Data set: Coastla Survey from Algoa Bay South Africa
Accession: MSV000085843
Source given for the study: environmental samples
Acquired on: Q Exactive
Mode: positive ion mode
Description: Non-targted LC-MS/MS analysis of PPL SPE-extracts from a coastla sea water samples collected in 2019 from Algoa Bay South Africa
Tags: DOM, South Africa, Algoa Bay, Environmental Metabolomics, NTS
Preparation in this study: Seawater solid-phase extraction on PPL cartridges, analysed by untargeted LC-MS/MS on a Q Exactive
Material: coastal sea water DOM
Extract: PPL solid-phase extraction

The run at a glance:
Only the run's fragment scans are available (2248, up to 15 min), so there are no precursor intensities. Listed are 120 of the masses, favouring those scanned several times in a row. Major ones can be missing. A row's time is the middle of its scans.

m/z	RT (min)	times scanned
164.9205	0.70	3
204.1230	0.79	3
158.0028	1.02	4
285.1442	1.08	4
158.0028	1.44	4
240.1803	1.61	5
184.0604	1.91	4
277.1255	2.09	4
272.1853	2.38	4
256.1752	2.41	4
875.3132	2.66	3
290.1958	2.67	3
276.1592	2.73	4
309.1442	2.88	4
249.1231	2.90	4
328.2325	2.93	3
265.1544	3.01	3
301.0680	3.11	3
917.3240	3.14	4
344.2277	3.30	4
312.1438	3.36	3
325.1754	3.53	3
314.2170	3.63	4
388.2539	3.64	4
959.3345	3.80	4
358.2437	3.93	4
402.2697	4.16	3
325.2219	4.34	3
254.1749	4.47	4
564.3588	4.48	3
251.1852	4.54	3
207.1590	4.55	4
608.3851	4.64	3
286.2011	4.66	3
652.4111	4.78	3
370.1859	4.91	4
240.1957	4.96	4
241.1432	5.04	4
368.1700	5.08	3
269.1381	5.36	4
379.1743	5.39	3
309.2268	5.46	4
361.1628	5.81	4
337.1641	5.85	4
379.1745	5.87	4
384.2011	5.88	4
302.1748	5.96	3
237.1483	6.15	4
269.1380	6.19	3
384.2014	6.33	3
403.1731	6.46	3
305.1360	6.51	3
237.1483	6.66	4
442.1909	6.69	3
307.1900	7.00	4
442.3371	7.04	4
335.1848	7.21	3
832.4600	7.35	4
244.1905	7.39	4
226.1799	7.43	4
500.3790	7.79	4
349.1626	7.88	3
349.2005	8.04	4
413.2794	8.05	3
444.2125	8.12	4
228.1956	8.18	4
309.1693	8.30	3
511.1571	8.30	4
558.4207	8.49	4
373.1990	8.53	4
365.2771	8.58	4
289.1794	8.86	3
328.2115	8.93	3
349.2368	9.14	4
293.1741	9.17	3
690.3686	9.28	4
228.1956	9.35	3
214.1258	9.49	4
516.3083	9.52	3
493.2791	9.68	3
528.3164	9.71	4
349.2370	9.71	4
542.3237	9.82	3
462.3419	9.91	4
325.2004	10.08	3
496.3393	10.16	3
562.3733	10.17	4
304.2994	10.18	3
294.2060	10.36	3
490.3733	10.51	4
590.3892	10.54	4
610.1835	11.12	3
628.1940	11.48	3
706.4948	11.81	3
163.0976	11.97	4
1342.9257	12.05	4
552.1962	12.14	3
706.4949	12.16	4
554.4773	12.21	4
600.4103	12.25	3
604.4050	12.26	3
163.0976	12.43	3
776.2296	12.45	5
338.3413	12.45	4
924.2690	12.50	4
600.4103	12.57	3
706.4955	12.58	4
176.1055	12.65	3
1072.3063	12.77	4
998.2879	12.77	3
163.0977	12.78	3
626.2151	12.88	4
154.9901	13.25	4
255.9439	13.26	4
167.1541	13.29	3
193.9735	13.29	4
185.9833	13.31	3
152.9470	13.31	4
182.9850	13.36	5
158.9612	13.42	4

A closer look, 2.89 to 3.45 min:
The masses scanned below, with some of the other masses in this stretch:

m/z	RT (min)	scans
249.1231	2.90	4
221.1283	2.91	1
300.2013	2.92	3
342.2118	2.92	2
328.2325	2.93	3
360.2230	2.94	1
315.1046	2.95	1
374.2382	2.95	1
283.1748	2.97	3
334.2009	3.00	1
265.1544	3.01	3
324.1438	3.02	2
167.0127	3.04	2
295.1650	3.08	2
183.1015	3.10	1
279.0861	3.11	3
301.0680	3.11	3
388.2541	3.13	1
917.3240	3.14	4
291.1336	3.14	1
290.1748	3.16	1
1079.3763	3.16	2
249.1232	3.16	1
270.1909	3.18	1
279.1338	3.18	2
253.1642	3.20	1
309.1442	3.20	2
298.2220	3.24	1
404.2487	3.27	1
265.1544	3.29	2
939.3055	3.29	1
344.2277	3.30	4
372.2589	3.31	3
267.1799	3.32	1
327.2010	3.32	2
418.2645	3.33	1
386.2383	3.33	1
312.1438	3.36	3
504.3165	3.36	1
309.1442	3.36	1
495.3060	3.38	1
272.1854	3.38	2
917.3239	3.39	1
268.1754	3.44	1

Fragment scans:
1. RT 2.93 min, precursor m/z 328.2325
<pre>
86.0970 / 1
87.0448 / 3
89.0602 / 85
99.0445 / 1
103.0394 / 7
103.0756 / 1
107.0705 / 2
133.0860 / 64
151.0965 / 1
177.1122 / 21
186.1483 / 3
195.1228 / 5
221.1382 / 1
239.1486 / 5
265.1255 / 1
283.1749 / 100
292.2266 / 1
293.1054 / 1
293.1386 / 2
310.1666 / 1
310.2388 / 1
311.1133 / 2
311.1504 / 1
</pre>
[M+NH4]+ of C14H30O7; best candidate, uncertain: CCOCCOCCOCCOCCOCCOCCO.
Annotated peaks:
m/z 283.1749 C12H27O7+ (loss of C2H7N)
m/z 239.1486 C10H23O6+ (loss of C4H11NO)
m/z 195.1228 C8H19O5+
m/z 177.1122 C8H17O4+
m/z 133.0860 C6H13O3+
m/z 103.0394 C4H7O3+
m/z 89.0602 C4H9O2+
Possible structures for C14H30O7 [M+NH4]+ (probability):
CCOCCOCCOCCOCCOCCOCCO (63%)
none of these (37%)

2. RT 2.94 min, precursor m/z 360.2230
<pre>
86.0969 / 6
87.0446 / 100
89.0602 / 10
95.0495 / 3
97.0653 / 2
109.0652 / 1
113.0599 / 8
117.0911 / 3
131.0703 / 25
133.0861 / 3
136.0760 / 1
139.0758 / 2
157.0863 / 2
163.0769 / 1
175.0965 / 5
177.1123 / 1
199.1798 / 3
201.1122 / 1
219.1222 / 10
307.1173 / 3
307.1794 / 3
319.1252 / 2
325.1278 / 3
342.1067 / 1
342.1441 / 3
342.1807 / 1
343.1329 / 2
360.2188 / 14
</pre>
Best ion formula, uncertain: C14H34NO9+. Another ion of the same compound would help confirm this.
Annotated peaks:
m/z 175.0965 C8H15O4+
m/z 131.0703 C6H11O3+
m/z 113.0599 C6H9O2+
m/z 89.0602 C4H9O2+
m/z 87.0446 C4H7O2+
m/z 86.0969 C5H12N+

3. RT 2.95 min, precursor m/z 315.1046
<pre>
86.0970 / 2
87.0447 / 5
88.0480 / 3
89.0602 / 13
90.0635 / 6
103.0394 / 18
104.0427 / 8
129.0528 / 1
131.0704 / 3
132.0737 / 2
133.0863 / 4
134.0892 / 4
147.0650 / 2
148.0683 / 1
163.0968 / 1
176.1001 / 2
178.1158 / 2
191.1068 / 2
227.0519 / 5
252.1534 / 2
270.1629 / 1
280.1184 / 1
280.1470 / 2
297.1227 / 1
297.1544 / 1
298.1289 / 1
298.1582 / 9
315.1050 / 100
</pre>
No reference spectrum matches. Formula: undetermined. Small ions: 163.0968 C7H15O4+, 133.0863 C6H13O3+, 131.0704 C6H11O3+, 103.0394 C4H7O3+, 89.0602 C4H9O2+, 87.0447 C4H7O2+, 86.0970 C5H12N+.

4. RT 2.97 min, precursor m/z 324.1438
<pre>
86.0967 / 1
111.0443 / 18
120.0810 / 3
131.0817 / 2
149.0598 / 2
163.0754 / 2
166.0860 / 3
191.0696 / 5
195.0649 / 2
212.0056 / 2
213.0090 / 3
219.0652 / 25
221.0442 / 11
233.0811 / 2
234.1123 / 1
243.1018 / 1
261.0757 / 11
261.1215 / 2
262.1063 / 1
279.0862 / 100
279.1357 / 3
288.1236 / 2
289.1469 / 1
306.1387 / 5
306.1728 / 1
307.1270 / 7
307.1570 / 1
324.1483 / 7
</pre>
Best ion formula, uncertain: C16H22NO6+.
Annotated peaks:
m/z 324.1483 precursor
m/z 279.0862 C14H15O6+ (loss of C2H7N)
m/z 261.0757 C14H13O5+
m/z 221.0442 C11H9O5+
m/z 219.0652 C12H11O4+
m/z 111.0443 C6H7O2+

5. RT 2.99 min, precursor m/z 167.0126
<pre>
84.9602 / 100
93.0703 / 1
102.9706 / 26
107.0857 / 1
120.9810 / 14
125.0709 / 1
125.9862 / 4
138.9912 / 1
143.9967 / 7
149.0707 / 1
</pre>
Likely inorganic or metal-containing ion.

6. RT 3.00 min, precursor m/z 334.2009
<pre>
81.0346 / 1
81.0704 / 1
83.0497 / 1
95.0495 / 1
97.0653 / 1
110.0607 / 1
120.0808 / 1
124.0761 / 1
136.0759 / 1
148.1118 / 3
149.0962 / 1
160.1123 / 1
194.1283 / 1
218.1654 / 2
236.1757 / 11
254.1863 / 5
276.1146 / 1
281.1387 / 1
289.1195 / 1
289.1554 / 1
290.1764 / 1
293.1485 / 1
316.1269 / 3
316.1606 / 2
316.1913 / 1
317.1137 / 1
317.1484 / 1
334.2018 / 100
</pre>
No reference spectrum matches. Formula: undetermined. Losses from the precursor: H2O to 316.1913. Small ions: 160.1123 C11H14N+, 149.0962 C10H13O+, 136.0759 C8H10NO+, 124.0761 C7H10NO+, 120.0808 C8H10N+, 110.0607 C6H8NO+, 97.0653 C6H9O+, 95.0495 C6H7O+, 83.0497 C5H7O+, 81.0704 C6H9+.

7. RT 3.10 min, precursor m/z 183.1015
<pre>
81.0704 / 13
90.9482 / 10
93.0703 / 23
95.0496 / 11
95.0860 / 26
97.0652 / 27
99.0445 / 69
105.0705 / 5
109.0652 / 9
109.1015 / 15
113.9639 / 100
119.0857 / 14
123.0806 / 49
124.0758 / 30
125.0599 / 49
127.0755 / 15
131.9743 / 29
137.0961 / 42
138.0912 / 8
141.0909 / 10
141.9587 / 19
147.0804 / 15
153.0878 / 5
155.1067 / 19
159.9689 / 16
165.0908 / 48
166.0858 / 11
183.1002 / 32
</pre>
Ion C10H15O3+, likely [M+H]+ of C10H14O3; structure open.
Annotated peaks:
m/z 183.1002 precursor
m/z 165.0908 C10H13O2+ (loss of H2O)
m/z 155.1067 C9H15O2+ (loss of CO)
m/z 147.0804 C10H11O+ (loss of 2 H2O)
m/z 141.0909 C8H13O2+ (loss of C2H2O)
m/z 137.0961 C9H13O+ (loss of CH2O2)
m/z 127.0755 C7H11O2+ (loss of C3H4O)
m/z 125.0599 C7H9O2+ (loss of C3H6O)
m/z 123.0806 C8H11O+ (loss of C2H4O2)
m/z 119.0857 C9H11+ (loss of CH2O2 + H2O)
m/z 109.1015 C8H13+ (loss of C2H2O3)
m/z 109.0652 C7H9O+ (loss of C3H6O2)
m/z 105.0705 C8H9+ (loss of C2H6O3)
m/z 99.0445 C5H7O2+ (loss of C5H8O)
m/z 97.0652 C6H9O+ (loss of C4H6O2)
m/z 95.0860 C7H11+ (loss of C3H4O3)
m/z 95.0496 C6H7O+ (loss of C4H8O2)
m/z 93.0703 C7H9+ (loss of C3H6O3)
m/z 81.0704 C6H9+

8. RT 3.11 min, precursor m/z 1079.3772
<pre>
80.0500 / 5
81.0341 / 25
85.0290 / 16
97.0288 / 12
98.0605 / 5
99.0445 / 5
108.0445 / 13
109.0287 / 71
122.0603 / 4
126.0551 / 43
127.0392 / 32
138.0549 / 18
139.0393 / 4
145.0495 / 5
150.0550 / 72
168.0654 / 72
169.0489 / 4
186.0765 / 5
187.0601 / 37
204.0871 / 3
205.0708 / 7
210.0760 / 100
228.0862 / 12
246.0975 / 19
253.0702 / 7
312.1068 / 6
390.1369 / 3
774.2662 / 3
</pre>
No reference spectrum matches. Formula: undetermined. Small ions: 138.0549 C7H8NO2+, 127.0392 C6H7O3+, 126.0551 C6H8NO2+, 109.0287 C6H5O2+, 108.0445 C6H6NO+, 97.0288 C5H5O2+, 85.0290 C4H5O2+, 81.0341 C5H5O+.

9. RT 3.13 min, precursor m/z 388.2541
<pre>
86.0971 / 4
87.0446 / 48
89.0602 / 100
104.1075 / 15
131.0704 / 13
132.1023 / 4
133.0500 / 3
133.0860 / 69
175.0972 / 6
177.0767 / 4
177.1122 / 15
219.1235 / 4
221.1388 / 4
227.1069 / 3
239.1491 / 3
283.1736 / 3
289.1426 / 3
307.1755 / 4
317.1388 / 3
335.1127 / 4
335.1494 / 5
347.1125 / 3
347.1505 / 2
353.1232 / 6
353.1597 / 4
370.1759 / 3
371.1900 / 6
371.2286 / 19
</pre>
[M+NH4]+ of C16H34O9; best candidate, uncertain: Octaethylene glycol, OCCOCCOCCOCCOCCOCCOCCOCCO.
Annotated peaks:
m/z 371.2286 C16H35O9+ (loss of NH3)
m/z 177.1122 C8H17O4+
m/z 175.0972 C8H15O4+
m/z 133.0860 C6H13O3+
m/z 131.0704 C6H11O3+
m/z 89.0602 C4H9O2+
m/z 87.0446 C4H7O2+
Possible structures for C16H34O9 [M+NH4]+ (probability):
Octaethylene glycol, OCCOCCOCCOCCOCCOCCOCCOCCO (69%)
none of these (31%)

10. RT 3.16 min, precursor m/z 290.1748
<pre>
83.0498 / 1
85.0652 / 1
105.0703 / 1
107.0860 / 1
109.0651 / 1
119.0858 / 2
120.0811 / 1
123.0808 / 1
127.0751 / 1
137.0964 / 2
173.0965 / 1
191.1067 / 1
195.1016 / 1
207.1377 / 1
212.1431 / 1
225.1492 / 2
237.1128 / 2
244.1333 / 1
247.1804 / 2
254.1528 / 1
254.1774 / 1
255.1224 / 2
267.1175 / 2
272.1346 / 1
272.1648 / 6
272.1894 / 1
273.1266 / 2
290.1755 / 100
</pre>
Ion formula C17H24NO3+; adduct and structure open.
Annotated peaks:
m/z 290.1755 precursor
m/z 272.1648 C17H22NO2+ (loss of H2O)
m/z 244.1333 C15H18NO2+ (loss of C2H6O)
m/z 225.1492 C13H21O3+ (loss of C4H3N)
m/z 212.1431 C15H18N+ (loss of C2H6O3)
m/z 207.1377 C13H19O2+ (loss of C4H5NO)
m/z 195.1016 C11H15O3+ (loss of C6H9N)
m/z 191.1067 C12H15O2+ (loss of C5H9NO)
m/z 173.0965 C12H13O+
m/z 137.0964 C9H13O+
m/z 127.0751 C7H11O2+
m/z 123.0808 C8H11O+
m/z 120.0811 C8H10N+
m/z 119.0858 C9H11+
m/z 109.0651 C7H9O+
m/z 107.0860 C8H11+
m/z 105.0703 C8H9+
m/z 85.0652 C5H9O+
m/z 83.0498 C5H7O+

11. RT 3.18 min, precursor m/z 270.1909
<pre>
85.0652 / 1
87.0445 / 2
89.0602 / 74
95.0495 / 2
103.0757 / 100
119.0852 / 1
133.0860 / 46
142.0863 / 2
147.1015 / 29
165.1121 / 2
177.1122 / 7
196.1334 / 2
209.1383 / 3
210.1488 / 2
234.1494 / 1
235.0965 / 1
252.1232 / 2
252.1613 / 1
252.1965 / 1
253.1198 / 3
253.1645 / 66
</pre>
2,5,8,11,14-Pentaoxahexadecan-16-ol, COCCOCCOCCOCCOCCO; C11H24O6, [M+NH4]+. No standard was run. Likely class: Organooxygen compounds.
Annotated peaks:
m/z 253.1645 C11H25O6+ (loss of NH3)
m/z 177.1122 C8H17O4+
m/z 147.1015 C7H15O3+ (*CCOCCOCCOC)
m/z 133.0860 C6H13O3+
m/z 103.0757 C5H11O2+ (*CCOCCOC)
m/z 89.0602 C4H9O2+
Possible structures for C11H24O6 [M+NH4]+ (probability):
2,5,8,11,14-Pentaoxahexadecan-16-ol, COCCOCCOCCOCCOCCO (95%)
none of these (5%)

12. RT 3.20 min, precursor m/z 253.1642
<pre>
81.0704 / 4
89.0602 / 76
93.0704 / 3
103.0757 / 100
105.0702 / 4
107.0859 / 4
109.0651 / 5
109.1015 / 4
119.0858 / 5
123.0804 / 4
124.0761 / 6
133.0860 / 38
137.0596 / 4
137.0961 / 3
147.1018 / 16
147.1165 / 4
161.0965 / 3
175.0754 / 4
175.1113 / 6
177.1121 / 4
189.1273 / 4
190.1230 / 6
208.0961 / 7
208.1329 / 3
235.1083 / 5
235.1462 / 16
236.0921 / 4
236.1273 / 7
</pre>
Comes out with scan 11, and together they fit one molecule, C11H24O6, as [M+NH4]+ there and [M+H]+ here. From this scan alone: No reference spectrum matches. Tentative formulas, best first: C11H25O6+ 0.67. Top candidate: [M+H]+ of C11H24O6. Under C11H25O6+: fragments: 147.1018 C7H15O3+, 137.0596 C8H9O2+, 133.0860 C6H13O3+, 119.0858 C9H11+, 109.0651 C7H9O+, 105.0702 C8H9+, 103.0757 C5H11O2+, 89.0602 C4H9O2+.

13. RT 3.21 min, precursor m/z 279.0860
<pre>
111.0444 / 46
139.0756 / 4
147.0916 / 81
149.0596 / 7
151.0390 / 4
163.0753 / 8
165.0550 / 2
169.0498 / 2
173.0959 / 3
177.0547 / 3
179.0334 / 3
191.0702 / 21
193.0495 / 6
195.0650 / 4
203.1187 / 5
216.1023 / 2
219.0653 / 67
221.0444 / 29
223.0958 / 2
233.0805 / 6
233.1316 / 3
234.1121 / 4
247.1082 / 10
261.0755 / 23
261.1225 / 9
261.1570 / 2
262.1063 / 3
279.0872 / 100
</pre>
Best ion formula, uncertain: C14H15O6+.
Annotated peaks:
m/z 279.0872 precursor
m/z 261.0755 C14H13O5+ (loss of H2O)
m/z 233.0805 C13H13O4+ (loss of CH2O2)
m/z 221.0444 C11H9O5+ (loss of C3H6O)
m/z 219.0653 C12H11O4+ (loss of C2H4O2)
m/z 195.0650 C10H11O4+ (loss of C4H4O2)
m/z 193.0495 C10H9O4+ (loss of C4H6O2)
m/z 191.0702 C11H11O3+ (loss of C3H4O3)
m/z 163.0753 C10H11O2+
m/z 151.0390 C8H7O3+
m/z 149.0596 C9H9O2+
m/z 139.0756 C8H11O2+
m/z 111.0444 C6H7O2+

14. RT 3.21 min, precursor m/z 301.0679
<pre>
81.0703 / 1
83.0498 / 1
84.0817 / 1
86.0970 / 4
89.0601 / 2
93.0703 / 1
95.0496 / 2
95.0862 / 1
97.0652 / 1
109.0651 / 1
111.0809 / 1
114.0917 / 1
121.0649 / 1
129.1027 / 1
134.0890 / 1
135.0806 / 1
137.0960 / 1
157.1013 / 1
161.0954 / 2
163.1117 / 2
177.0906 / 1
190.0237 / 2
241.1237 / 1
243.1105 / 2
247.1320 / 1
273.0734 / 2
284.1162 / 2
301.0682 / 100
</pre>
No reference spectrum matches. Formula: undetermined. Losses from the precursor: CO to 273.0734. Small ions: 135.0806 C9H11O+, 121.0649 C8H9O+, 111.0809 C7H11O+, 109.0651 C7H9O+, 97.0652 C6H9O+, 95.0862 C7H11+, 95.0496 C6H7O+, 93.0703 C7H9+, 89.0601 C4H9O2+, 86.0970 C5H12N+, 83.0498 C5H7O+, 81.0703 C6H9+.

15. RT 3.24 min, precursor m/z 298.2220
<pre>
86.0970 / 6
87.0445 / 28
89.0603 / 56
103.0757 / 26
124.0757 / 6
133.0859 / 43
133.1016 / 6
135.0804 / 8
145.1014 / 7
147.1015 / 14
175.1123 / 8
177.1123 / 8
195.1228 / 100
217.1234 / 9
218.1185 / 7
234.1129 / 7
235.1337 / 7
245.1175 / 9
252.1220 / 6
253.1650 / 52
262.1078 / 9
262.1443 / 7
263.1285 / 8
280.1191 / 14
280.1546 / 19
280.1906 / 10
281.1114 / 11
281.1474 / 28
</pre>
Ion C13H32NO6+, likely [M+NH4]+ of C13H28O6; structure open.
Annotated peaks:
m/z 253.1650 C11H25O6+ (loss of C2H7N)
m/z 195.1228 C8H19O5+
m/z 147.1015 C7H15O3+
m/z 145.1014 C11H13+
m/z 135.0804 C9H11O+
m/z 133.1016 C10H13+
m/z 133.0859 C6H13O3+
m/z 103.0757 C5H11O2+
m/z 89.0603 C4H9O2+
m/z 87.0445 C4H7O2+

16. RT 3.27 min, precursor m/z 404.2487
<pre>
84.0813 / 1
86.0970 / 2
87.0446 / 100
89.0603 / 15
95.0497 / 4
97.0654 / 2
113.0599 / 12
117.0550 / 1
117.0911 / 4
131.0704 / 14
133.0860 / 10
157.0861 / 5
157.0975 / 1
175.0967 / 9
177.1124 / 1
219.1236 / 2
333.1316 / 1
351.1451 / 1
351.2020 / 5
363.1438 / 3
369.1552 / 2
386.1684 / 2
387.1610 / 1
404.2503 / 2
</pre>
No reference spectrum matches. Formula: undetermined. Small ions: 133.0860 C6H13O3+, 131.0704 C6H11O3+, 113.0599 C6H9O2+, 89.0603 C4H9O2+, 87.0446 C4H7O2+.

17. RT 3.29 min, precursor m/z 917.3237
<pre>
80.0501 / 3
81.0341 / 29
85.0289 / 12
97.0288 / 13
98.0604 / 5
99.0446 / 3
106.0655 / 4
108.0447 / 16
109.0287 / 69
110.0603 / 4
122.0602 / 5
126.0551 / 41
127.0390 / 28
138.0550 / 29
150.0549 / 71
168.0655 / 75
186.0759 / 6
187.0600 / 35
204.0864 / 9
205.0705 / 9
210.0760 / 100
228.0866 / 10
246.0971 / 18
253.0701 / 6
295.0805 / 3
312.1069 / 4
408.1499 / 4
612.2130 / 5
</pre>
Ion C36H57N2O25+, likely [M+H]+ of C36H56N2O25; structure open.
Annotated peaks:
m/z 612.2130 C24H38NO17+
m/z 246.0971 C10H16NO6+
m/z 228.0866 C10H14NO5+
m/z 210.0760 C10H12NO4+
m/z 205.0705 C8H13O6+
m/z 204.0864 C8H14NO5+
m/z 187.0600 C8H11O5+
m/z 186.0759 C8H12NO4+
m/z 168.0655 C8H10NO3+
m/z 150.0549 C8H8NO2+
m/z 138.0550 C7H8NO2+
m/z 127.0390 C6H7O3+
m/z 126.0551 C6H8NO2+
m/z 122.0602 C7H8NO+
m/z 109.0287 C6H5O2+
m/z 108.0447 C6H6NO+
m/z 106.0655 C7H8N+
m/z 98.0604 C5H8NO+
m/z 97.0288 C5H5O2+
m/z 85.0289 C4H5O2+
m/z 81.0341 C5H5O+

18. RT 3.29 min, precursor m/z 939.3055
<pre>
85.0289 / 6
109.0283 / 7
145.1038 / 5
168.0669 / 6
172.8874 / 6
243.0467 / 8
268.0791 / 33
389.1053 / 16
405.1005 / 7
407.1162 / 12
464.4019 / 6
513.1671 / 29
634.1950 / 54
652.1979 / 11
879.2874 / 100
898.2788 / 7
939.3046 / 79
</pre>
Best ion formula, uncertain: C36H56N2NaO25+. Another ion of the same compound would help confirm this.
Annotated peaks:
m/z 939.3046 precursor
m/z 898.2788 C34H53NNaO25+ (loss of C2H3N)
m/z 879.2874 C34H52N2NaO23+ (loss of C2H4O2)
m/z 634.1950 C24H37NNaO17+
m/z 268.0791 C10H15NNaO6+
m/z 243.0467 C5H11N2O9+
m/z 168.0669 C8H10NO3+
m/z 109.0283 C6H5O2+
m/z 85.0289 C4H5O2+

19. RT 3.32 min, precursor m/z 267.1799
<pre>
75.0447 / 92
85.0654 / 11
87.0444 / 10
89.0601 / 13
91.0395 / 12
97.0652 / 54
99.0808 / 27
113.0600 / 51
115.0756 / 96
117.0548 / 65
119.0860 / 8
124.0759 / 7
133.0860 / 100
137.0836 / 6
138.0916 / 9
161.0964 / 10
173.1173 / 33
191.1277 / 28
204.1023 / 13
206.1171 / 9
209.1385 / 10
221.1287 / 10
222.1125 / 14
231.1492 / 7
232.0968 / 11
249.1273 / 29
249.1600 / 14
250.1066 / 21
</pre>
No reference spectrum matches. Tentative formulas, best first: C12H27O6+ 0.85. Top candidate: [M+H]+ of C12H26O6. Under C12H27O6+: assigned ions: 209.1385 C9H21O5+, 191.1277 C9H19O4+, 173.1173 C9H17O3+, 133.0860 C6H13O3+, 119.0860 C9H11+, 117.0548 C5H9O3+, 115.0756 C6H11O2+, 113.0600 C6H9O2+, 99.0808 C6H11O+, 97.0652 C6H9O+, 91.0395 C3H7O3+, 89.0601 C4H9O2+, 87.0444 C4H7O2+, 85.0654 C5H9O+, 75.0447 C3H7O2+.

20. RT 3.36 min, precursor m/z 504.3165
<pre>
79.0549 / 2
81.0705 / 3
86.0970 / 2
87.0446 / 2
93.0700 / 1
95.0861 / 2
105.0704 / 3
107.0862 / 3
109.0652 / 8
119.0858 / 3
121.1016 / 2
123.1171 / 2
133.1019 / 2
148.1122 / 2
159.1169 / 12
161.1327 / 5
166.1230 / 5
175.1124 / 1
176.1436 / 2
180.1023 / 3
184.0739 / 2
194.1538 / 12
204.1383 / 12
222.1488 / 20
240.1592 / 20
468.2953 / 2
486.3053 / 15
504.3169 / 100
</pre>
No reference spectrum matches. Formula: undetermined. Small ions: 166.1230 C10H16NO+, 161.1327 C12H17+, 159.1169 C12H15+, 148.1122 C10H14N+, 133.1019 C10H13+, 123.1171 C9H15+, 121.1016 C9H13+, 119.0858 C9H11+, 109.0652 C7H9O+, 107.0862 C8H11+, 105.0704 C8H9+, 95.0861 C7H11+, 93.0700 C7H9+, 87.0446 C4H7O2+, 86.0970 C5H12N+, 81.0705 C6H9+, 79.0549 C6H7+.

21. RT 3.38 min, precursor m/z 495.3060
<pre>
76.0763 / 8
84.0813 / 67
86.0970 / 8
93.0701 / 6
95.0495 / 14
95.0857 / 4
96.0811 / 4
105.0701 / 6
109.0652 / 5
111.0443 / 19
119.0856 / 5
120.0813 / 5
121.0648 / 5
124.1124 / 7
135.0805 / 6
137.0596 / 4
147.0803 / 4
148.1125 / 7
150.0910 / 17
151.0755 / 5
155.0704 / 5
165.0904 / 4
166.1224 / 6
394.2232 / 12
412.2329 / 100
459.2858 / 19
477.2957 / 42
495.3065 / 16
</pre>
Ion formula C26H43N2O7+; adduct and structure open.
Annotated peaks:
m/z 495.3065 precursor
m/z 477.2957 C26H41N2O6+ (loss of H2O)
m/z 459.2858 C26H39N2O5+ (loss of 2 H2O)
m/z 412.2329 C21H34NO7+ (loss of C5H9N)
m/z 394.2232 C21H32NO6+
m/z 166.1224 C10H16NO+
m/z 155.0704 C8H11O3+
m/z 151.0755 C9H11O2+
m/z 150.0910 C9H12NO+
m/z 148.1125 C10H14N+
m/z 147.0803 C10H11O+
m/z 137.0596 C8H9O2+
m/z 135.0805 C9H11O+
m/z 124.1124 C8H14N+
m/z 121.0648 C8H9O+
m/z 120.0813 C8H10N+
m/z 119.0856 C9H11+
m/z 111.0443 C6H7O2+
m/z 109.0652 C7H9O+
m/z 105.0701 C8H9+
m/z 95.0495 C6H7O+
m/z 93.0701 C7H9+
m/z 86.0970 C5H12N+
m/z 84.0813 C5H10N+
m/z 76.0763 C3H10NO+

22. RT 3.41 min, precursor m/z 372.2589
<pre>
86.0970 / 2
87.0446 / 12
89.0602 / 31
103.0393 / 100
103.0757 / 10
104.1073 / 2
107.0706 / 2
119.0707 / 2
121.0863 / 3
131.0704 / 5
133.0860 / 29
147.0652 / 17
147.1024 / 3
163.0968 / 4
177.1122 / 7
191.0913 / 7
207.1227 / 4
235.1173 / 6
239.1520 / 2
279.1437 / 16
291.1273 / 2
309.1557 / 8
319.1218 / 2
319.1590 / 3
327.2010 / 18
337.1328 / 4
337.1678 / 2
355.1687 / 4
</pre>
Ion C16H38NO8+, likely [M+NH4]+ of C16H34O8; structure open.
Annotated peaks:
m/z 327.2010 C14H31O8+ (loss of C2H7N)
m/z 191.0913 C8H15O5+
m/z 177.1122 C8H17O4+
m/z 147.0652 C6H11O4+
m/z 133.0860 C6H13O3+
m/z 131.0704 C6H11O3+
m/z 103.0757 C5H11O2+
m/z 103.0393 C4H7O3+
m/z 89.0602 C4H9O2+
m/z 87.0446 C4H7O2+
Possible structures for C16H34O8 [M+NH4]+ (probability):
CCOCCOCCOCCOCCOCCOCCOCCO (13%)
none of these (87%)

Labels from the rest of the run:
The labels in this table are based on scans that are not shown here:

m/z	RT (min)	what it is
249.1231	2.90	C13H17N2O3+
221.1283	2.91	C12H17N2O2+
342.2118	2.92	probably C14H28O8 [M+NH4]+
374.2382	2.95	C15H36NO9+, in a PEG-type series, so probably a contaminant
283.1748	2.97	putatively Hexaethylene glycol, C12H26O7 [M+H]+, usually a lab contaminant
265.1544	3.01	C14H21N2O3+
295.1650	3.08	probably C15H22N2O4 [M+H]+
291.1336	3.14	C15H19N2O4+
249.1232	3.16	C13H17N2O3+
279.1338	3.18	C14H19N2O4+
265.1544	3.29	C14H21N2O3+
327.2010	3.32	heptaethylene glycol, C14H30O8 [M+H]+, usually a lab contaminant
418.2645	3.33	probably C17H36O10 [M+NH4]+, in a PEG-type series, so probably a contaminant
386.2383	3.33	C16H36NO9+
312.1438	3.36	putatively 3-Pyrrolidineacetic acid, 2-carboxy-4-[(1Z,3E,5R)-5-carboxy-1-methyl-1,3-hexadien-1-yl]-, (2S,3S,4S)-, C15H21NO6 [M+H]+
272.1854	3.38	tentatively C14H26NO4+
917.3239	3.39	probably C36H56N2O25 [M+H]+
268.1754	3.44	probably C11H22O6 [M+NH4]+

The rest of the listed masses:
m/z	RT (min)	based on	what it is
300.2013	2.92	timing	probably [M+NH4]+ of the molecule that gives 283.1748 (putatively Hexaethylene glycol), usually a lab contaminant
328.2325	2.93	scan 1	tentatively CCOCCOCCOCCOCCOCCOCCO, C14H30O7 [M+NH4]+, usually a lab contaminant
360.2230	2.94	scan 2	tentatively C14H34NO9+
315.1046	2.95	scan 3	no label
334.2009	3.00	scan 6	no label
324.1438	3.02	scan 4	tentatively C16H22NO6+
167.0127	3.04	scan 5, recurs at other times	probably an inorganic or metal-containing ion (perhaps background, or a peak's tail)
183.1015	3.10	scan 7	probably C10H14O3 [M+H]+
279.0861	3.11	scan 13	tentatively C14H15O6+
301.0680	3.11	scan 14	no label
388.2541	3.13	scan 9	tentatively Octaethylene glycol, C16H34O9 [M+NH4]+, usually a lab contaminant
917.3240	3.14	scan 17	probably C36H56N2O25 [M+H]+
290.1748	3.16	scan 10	C17H24NO3+
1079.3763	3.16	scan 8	no label
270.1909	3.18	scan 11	2,5,8,11,14-Pentaoxahexadecan-16-ol, C11H24O6 [M+NH4]+, usually a lab contaminant
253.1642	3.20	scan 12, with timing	probably [M+H]+ of the molecule that gives 270.1909 (2,5,8,11,14-Pentaoxahexadecan-16-ol), usually a lab contaminant
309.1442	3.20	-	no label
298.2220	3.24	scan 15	probably C13H28O6 [M+NH4]+
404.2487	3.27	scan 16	no label
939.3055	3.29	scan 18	tentatively C36H56N2NaO25+
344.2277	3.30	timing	probably [M+NH4]+ of the molecule that gives 327.2010 (heptaethylene glycol), usually a lab contaminant
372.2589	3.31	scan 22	probably C16H34O8 [M+NH4]+, in a PEG-type series, so probably a contaminant
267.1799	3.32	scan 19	no label
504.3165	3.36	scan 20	no label
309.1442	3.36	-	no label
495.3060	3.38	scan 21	C26H43N2O7+

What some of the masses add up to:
- At 2.97 min, 2 masses probably come from one molecule, putatively Hexaethylene glycol (C12H26O7), usually a lab contaminant: 283.1748 [M+H]+ and 300.2013 [M+NH4]+.
- At 3.18 min, 2 masses probably come from one molecule, 2,5,8,11,14-Pentaoxahexadecan-16-ol (C11H24O6), usually a lab contaminant: 270.1909 [M+NH4]+ and 253.1642 [M+H]+.
- At 3.32 min, 2 masses probably come from one molecule, heptaethylene glycol (C14H30O8), usually a lab contaminant: 327.2010 [M+H]+ and 344.2277 [M+NH4]+.